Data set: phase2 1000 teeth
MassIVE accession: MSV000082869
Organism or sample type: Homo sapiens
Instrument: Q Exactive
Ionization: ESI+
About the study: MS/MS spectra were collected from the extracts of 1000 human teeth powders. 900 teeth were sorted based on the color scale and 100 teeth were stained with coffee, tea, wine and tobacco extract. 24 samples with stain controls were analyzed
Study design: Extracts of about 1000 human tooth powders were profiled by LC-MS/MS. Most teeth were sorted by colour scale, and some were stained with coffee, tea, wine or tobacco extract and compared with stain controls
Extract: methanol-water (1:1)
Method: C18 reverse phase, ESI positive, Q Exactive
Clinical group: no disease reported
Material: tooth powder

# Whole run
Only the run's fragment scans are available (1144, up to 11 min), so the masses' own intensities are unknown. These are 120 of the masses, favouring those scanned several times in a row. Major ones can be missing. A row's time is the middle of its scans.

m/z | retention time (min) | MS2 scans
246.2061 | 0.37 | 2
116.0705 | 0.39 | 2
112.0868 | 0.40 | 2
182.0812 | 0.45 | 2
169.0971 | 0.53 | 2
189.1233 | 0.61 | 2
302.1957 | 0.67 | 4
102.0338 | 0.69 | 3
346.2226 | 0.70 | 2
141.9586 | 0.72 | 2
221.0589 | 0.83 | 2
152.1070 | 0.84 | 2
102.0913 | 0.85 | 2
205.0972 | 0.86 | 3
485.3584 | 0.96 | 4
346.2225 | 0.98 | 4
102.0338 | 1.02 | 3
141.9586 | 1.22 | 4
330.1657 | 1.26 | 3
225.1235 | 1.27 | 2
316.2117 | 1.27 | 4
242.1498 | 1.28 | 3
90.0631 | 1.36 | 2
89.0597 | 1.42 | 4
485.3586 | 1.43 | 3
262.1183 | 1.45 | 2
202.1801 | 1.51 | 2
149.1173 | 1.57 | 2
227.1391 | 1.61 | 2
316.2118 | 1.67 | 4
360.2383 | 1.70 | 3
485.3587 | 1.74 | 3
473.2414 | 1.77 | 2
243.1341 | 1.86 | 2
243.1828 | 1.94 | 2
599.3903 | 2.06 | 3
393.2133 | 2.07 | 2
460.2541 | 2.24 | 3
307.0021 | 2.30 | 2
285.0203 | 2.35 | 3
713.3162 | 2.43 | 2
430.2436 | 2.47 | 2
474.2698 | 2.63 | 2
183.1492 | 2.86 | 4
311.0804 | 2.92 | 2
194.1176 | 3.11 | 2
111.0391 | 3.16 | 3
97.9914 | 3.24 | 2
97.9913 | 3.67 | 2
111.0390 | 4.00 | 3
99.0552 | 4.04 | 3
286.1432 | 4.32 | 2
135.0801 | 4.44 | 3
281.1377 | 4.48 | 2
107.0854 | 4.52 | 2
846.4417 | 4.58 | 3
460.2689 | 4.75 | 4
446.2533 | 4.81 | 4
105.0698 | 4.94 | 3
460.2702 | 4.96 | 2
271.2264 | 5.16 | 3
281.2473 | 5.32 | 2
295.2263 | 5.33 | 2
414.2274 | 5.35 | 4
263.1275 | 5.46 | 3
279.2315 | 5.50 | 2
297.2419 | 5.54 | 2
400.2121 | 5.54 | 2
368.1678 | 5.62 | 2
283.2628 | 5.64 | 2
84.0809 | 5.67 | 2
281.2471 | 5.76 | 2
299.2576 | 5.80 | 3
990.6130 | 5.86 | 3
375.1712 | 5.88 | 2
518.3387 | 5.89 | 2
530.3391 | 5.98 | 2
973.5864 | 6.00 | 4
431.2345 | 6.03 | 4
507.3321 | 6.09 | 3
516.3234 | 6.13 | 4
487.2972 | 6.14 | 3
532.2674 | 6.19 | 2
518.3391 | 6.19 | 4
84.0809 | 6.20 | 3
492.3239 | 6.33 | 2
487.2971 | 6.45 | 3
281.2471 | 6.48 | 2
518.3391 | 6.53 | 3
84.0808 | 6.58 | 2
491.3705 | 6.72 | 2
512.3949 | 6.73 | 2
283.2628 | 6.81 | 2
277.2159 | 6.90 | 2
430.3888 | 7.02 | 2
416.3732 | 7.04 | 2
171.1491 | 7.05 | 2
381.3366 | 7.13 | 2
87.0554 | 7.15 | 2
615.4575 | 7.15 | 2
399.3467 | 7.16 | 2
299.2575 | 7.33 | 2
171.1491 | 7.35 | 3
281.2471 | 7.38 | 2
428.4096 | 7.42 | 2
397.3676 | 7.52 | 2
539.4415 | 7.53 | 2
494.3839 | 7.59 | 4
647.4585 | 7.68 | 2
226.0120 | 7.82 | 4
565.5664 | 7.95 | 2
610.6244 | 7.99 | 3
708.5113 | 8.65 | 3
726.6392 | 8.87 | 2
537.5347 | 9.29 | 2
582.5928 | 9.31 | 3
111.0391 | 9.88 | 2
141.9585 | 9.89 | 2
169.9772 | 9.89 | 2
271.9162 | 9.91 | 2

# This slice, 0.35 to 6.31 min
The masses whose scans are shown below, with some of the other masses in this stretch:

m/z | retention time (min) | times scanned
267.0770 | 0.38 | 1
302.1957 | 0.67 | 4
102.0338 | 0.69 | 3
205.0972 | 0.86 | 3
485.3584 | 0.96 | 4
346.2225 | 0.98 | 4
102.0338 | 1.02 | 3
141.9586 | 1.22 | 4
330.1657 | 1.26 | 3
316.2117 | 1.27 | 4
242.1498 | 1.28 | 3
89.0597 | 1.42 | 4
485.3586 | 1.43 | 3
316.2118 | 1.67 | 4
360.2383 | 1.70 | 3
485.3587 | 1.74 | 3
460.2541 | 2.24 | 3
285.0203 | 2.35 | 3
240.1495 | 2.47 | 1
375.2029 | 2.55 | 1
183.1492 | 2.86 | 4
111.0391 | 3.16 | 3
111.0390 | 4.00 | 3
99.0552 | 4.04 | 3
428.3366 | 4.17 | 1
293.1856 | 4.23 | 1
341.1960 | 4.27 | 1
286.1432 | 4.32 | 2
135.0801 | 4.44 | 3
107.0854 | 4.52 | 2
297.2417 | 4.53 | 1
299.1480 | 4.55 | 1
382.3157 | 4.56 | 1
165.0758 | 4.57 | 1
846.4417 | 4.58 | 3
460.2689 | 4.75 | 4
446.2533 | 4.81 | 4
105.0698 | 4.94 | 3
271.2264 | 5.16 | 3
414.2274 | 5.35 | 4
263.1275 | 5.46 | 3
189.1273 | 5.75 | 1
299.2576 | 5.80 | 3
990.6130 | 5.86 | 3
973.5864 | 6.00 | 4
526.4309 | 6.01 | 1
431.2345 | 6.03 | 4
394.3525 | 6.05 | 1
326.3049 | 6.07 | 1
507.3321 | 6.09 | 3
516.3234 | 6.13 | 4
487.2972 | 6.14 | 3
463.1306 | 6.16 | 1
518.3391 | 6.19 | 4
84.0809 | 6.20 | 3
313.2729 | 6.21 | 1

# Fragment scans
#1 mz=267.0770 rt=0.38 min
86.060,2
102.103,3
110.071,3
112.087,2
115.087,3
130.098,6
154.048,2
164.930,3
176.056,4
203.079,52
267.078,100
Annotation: Likely formula C10H16N2O3S ([M+Na]+, ion C10H16N2NaO3S+). Another ion of the same compound would help confirm this.
Peak assignments:
115.087 = C5H11N2O+
203.079 = C9H12N2NaO2+ loss of CH4OS
267.078 = precursor

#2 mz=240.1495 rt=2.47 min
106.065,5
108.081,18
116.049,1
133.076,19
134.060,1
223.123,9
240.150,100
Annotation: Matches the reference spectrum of Ditolylguanidine. Formula C15H17N3, ion [M+H]+, structure Cc1ccccc1N=C(N)Nc1ccccc1C.
Peak assignments:
106.065 = C7H8N+ from *Nc1ccccc1C
108.081 = C7H10N+ from *Nc1ccccc1C
116.049 = C8H6N+
133.076 = C8H9N2+ from *C(N)=Nc1ccccc1C
223.123 = C15H15N2+ loss of NH3
240.150 = precursor

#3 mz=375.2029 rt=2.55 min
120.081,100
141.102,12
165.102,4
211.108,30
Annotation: Best ion formula, uncertain: C19H27N4O4+.
Peak assignments:
120.081 = C8H10N+
141.102 = C7H13N2O+
211.108 = C10H15N2O3+
Chance of each structure for C19H26N4O4 [M+H]+:
0.13 CC(C)CC1NC(=O)C(CC(=O)NC(Cc2ccccc2)C(N)=O)NC1=O (in silico)
0.87 other

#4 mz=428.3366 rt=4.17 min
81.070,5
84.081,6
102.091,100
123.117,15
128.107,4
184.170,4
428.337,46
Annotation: The ion is C24H46NO5+. Class: Fatty Acyls.
Peak assignments:
81.070 = C6H9+
84.081 = C5H10N+
102.091 = C5H12NO+
123.117 = C9H15+
428.337 = precursor

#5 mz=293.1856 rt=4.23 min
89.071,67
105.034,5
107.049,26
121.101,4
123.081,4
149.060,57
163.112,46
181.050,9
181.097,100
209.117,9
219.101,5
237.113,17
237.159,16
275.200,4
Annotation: Likely formula C16H24N2O3 ([M+H]+, ion C16H25N2O3+). Class: Benzene and substituted derivatives.
Peak assignments:
89.071 = C3H9N2O+
105.034 = C7H5O+
107.049 = C7H7O+
121.101 = C9H13+
149.060 = C9H9O2+
163.112 = C11H15O+
181.097 = C9H13N2O2+
209.117 = C12H17O3+ loss of C4H8N2
219.101 = C13H15O3+ loss of C3H10N2
237.159 = C13H21N2O2+ loss of C3H4O
Chance of each structure for C16H24N2O3 [M+H]+:
0.19 CCC(=O)NNC(=O)CCc1ccc(O)c(C(C)(C)C)c1 (in silico)
0.81 other

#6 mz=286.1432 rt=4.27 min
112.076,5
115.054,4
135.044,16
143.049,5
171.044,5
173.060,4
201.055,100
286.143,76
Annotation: C17H19NO3, seen as [M+H]+. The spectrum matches Piperine, O=C(C=CC=Cc1ccc2c(c1)OCO2)N1CCCCC1 (MSI level 2).
Peak assignments:
112.076 = C6H10NO+ from *C(=O)N1CCCCC1
115.054 = C9H7+
135.044 = C8H7O2+
143.049 = C10H7O+
171.044 = C11H7O2+
173.060 = C11H9O2+ from *C=CC=Cc1ccc2c(c1)OCO2
201.055 = C12H9O3+ from *C(=O)C=CC=Cc1ccc2c(c1)OCO2
286.143 = precursor

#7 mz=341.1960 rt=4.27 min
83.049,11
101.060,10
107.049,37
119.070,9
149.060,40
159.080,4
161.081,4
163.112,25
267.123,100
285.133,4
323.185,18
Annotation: The ion is C18H29O6+. Class: Benzene and substituted derivatives.
Peak assignments:
83.049 = C5H7O+
101.060 = C5H9O2+
107.049 = C7H7O+
119.070 = C5H11O3+
149.060 = C9H9O2+
163.112 = C11H15O+
267.123 = C14H19O5+ loss of C4H10O
285.133 = C14H21O6+ loss of C4H8
323.185 = C18H27O5+ loss of H2O

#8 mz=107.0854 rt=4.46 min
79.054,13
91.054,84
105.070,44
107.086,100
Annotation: The ion is C8H11+.
Peak assignments:
79.054 = C6H7+ loss of C2H4
91.054 = C7H7+ loss of CH4
107.086 = precursor

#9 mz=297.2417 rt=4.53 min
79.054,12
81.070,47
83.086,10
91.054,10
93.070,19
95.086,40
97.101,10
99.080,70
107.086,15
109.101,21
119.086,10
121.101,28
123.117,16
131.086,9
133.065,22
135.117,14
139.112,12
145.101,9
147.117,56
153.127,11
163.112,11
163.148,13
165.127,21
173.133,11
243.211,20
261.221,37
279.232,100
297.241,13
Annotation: The ion is C18H33O3+.
Peak assignments:
79.054 = C6H7+
81.070 = C6H9+
83.086 = C6H11+
91.054 = C7H7+
93.070 = C7H9+
95.086 = C7H11+
97.101 = C7H13+
99.080 = C6H11O+
107.086 = C8H11+
109.101 = C8H13+
119.086 = C9H11+
121.101 = C9H13+
123.117 = C9H15+
131.086 = C10H11+
133.065 = C9H9O+
135.117 = C10H15+
139.112 = C9H15O+
145.101 = C11H13+
147.117 = C11H15+
153.127 = C10H17O+
163.112 = C11H15O+
163.148 = C12H19+
165.127 = C11H17O+
243.211 = C18H27+ loss of 3 H2O
261.221 = C18H29O+ loss of 2 H2O
279.232 = C18H31O2+ loss of H2O
297.241 = precursor

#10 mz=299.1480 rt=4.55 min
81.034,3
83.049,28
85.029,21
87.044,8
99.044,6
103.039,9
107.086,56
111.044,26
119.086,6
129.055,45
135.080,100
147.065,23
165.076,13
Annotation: Likely formula C15H22O6 ([M+H]+, ion C15H23O6+).
Peak assignments:
83.049 = C5H7O+
85.029 = C4H5O2+
87.044 = C4H7O2+
99.044 = C5H7O2+
103.039 = C4H7O3+
107.086 = C8H11+
111.044 = C6H7O2+
119.086 = C9H11+
129.055 = C6H9O3+
135.080 = C9H11O+
147.065 = C6H11O4+
165.076 = C6H13O5+
Chance of each structure for C15H22O6 [M+H]+:
0.11 Cc1ccc(C2OCC(O)C(C(O)C(O)CO)O2)cc1C
0.08 Cc1ccc(C2OC(CO)C(O)C(C(O)CO)O2)cc1C
0.06 Cc1ccc(C2OCC(O)C(C(O)C(O)CO)O2)c(C)c1
0.75 other

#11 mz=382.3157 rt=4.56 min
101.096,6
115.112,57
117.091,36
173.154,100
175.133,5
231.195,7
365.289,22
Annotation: Likely formula C19H40O6 ([M+NH4]+, ion C19H44NO6+).
Peak assignments:
101.096 = C6H13O+
115.112 = C7H15O+
117.091 = C6H13O2+
173.154 = C10H21O2+
175.133 = C9H19O3+
365.289 = C19H41O6+ loss of NH3
Chance of each structure for C19H40O6 [M+NH4]+:
0.47 5,8,11,14-tetramethyl-4,7,10,13,16-pentaoxaicosan-2-ol, CCCCOCC(C)OCC(C)OCC(C)OCC(C)OCC(C)O
0.11 CCCCOC(C)COC(C)COC(C)COC(C)COC(C)CO
0.09 CC(C)COC(C)COC(C)COC(C)COC(C)COC(C)CO
0.33 other

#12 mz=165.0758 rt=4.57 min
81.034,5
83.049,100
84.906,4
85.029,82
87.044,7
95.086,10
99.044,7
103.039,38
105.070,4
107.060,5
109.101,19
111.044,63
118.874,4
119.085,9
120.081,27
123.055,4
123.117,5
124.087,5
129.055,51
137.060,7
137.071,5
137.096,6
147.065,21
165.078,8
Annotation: The ion is best explained as C6H13O5+.
Peak assignments:
81.034 = C5H5O+
83.049 = C5H7O+
85.029 = C4H5O2+
87.044 = C4H7O2+ loss of C2H6O3
99.044 = C5H7O2+
103.039 = C4H7O3+ loss of C2H6O2
111.044 = C6H7O2+ loss of 3 H2O
129.055 = C6H9O3+ loss of 2 H2O
147.065 = C6H11O4+ loss of H2O

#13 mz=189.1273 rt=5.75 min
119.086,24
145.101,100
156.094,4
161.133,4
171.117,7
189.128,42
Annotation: The ion is C13H17O+.
Peak assignments:
119.086 = C9H11+ loss of C4H6O
145.101 = C11H13+ loss of C2H4O
161.133 = C12H17+ loss of CO
171.117 = C13H15+ loss of H2O
189.128 = precursor

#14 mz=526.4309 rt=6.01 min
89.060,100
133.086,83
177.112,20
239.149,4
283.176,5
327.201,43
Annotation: Likely formula C27H56O8 ([M+NH4]+, ion C27H60NO8+).
Peak assignments:
239.149 = C10H23O6+
283.176 = C12H27O7+
327.201 = C14H31O8+
Chance of each structure for C27H56O8 [M+NH4]+:
0.19 CCCCCCCCCCCCCOCCOCCOCCOCCOCCOCCOCCO
0.10 CCCCCCCCCCCC(C)OCCOCCOCCOCCOCCOCCOCCO (in silico)
0.71 other

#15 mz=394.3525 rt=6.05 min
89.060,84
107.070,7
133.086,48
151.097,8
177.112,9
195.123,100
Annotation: Likely formula C21H44O5 ([M+NH4]+, ion C21H48NO5+).
Peak assignments:
107.070 = C4H11O3+
151.097 = C6H15O4+
195.123 = C8H19O5+
Chance of each structure for C21H44O5 [M+NH4]+:
0.13 2-[2-[2-(2-tridecoxyethoxy)ethoxy]ethoxy]ethanol, CCCCCCCCCCCCCOCCOCCOCCOCCO
0.06 2-[2-[2-(2-tridecan-7-yloxyethoxy)ethoxy]ethoxy]ethanol, CCCCCCC(CCCCCC)OCCOCCOCCOCCO
0.04 CCCCCCCCCCCC(C)OCCOCCOCCOCCO (in silico)
0.77 other

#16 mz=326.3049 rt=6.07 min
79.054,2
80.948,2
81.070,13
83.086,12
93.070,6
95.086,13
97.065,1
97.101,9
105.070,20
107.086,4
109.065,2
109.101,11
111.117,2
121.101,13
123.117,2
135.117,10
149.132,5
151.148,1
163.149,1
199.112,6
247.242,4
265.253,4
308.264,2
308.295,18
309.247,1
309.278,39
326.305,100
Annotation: Lipid NAE 18:1 (C20H39NO2, [M+H]+); chains and positions are not fixed.
Peak assignments:
79.054 = C6H7+
81.070 = C6H9+
83.086 = C6H11+
93.070 = C7H9+
95.086 = C7H11+
97.101 = C7H13+
105.070 = C8H9+
107.086 = C8H11+
109.065 = C7H9O+
109.101 = C8H13+
111.117 = C8H15+
121.101 = C9H13+
135.117 = C10H15+
149.132 = C11H17+
247.242 = C18H31+
265.253 = C18H33O+ loss of C2H7NO
308.295 = C20H38NO+ loss of H2O
309.278 = C20H37O2+ loss of NH3
326.305 = precursor

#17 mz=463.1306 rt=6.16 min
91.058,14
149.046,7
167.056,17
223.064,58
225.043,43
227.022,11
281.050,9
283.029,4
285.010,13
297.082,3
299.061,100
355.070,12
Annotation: Reads as siloxane background ion.

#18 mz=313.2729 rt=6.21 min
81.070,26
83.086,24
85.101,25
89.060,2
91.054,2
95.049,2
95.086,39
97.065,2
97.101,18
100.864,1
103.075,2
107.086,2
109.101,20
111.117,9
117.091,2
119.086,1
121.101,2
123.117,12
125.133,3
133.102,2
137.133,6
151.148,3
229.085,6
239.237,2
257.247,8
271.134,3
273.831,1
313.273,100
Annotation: The ion is C19H37O3+.
Peak assignments:
81.070 = C6H9+
83.086 = C6H11+
85.101 = C6H13+
91.054 = C7H7+
95.049 = C6H7O+
95.086 = C7H11+
97.065 = C6H9O+
97.101 = C7H13+
103.075 = C5H11O2+
107.086 = C8H11+
109.101 = C8H13+
111.117 = C8H15+
117.091 = C6H13O2+
121.101 = C9H13+
123.117 = C9H15+
125.133 = C9H17+
137.133 = C10H17+
151.148 = C11H19+
239.237 = C16H31O+ loss of C3H6O2
257.247 = C16H33O2+ loss of C3H4O
313.273 = precursor

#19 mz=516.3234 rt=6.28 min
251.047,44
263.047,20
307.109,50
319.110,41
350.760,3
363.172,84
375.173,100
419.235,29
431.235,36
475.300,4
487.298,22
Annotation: The ion is C30H47NO4P+. Another ion of the same compound would help confirm this.
Peak assignments:
251.047 = C12H12O4P+
263.047 = C13H12O4P+
307.109 = C16H20O4P+
319.110 = C17H20O4P+
363.172 = C20H28O4P+
375.173 = C21H28O4P+
419.235 = C24H36O4P+ loss of C6H11N
431.235 = C25H36O4P+ loss of C5H11N
487.298 = C29H44O4P+ loss of CH3N

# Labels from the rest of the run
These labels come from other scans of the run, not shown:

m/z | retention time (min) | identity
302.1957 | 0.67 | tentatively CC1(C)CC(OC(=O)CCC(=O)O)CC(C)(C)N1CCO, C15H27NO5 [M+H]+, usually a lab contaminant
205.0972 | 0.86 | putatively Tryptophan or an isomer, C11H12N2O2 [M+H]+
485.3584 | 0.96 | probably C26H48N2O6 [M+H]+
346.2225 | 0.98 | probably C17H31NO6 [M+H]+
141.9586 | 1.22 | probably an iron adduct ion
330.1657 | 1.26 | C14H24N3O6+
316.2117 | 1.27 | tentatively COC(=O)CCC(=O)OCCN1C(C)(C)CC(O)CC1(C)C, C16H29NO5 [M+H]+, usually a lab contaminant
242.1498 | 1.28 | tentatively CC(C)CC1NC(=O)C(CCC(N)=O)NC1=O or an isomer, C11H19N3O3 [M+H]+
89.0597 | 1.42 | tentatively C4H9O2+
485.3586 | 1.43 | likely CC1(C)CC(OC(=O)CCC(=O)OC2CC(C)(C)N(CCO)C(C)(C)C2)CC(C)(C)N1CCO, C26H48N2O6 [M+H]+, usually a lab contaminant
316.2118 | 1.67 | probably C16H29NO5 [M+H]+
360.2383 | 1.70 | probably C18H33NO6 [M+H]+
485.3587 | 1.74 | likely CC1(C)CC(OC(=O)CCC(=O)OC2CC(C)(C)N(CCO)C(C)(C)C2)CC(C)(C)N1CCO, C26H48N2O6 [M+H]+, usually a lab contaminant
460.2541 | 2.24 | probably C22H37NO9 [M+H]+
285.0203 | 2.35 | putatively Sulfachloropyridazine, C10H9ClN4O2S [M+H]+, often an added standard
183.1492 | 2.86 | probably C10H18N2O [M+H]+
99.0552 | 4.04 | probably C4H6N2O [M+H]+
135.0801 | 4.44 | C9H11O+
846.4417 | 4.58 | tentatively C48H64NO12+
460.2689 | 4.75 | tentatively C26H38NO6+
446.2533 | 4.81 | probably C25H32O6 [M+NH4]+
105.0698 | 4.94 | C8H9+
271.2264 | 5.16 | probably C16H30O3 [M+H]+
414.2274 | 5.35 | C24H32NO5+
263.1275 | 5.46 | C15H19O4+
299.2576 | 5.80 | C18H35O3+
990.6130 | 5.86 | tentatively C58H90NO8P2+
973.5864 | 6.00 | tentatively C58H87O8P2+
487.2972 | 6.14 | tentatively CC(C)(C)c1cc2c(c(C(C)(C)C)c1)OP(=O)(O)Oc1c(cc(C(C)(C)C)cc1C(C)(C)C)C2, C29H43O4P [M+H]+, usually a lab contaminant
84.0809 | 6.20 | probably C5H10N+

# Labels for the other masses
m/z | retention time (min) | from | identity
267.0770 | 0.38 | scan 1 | probably C10H16N2O3S [M+Na]+
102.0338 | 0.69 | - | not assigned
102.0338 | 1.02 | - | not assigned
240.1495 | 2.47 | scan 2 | putatively Ditolylguanidine, C15H17N3 [M+H]+, usually a lab contaminant
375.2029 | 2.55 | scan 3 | tentatively C19H27N4O4+
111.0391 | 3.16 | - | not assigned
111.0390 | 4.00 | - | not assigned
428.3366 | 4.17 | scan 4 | C24H46NO5+
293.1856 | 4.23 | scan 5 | probably C16H24N2O3 [M+H]+
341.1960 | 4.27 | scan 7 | C18H29O6+
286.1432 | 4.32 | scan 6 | putatively Piperine, C17H19NO3 [M+H]+
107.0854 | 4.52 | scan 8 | C8H11+
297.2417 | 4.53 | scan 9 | C18H33O3+
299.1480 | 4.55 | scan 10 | probably C15H22O6 [M+H]+
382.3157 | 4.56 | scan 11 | probably C19H40O6 [M+NH4]+
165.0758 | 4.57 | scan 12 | C6H13O5+
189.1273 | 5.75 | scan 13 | C13H17O+
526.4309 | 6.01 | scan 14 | probably C27H56O8 [M+NH4]+, in a PEG-type series, so probably a contaminant
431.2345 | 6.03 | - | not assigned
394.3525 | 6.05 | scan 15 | probably C21H44O5 [M+NH4]+, in a PEG-type series, so probably a contaminant
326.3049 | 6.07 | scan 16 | NAE 18:1, C20H39NO2 [M+H]+
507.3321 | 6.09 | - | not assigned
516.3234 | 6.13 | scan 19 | probably C30H47NO4P+
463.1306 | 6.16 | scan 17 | probably a siloxane background ion
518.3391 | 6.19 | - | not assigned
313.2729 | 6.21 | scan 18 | C19H37O3+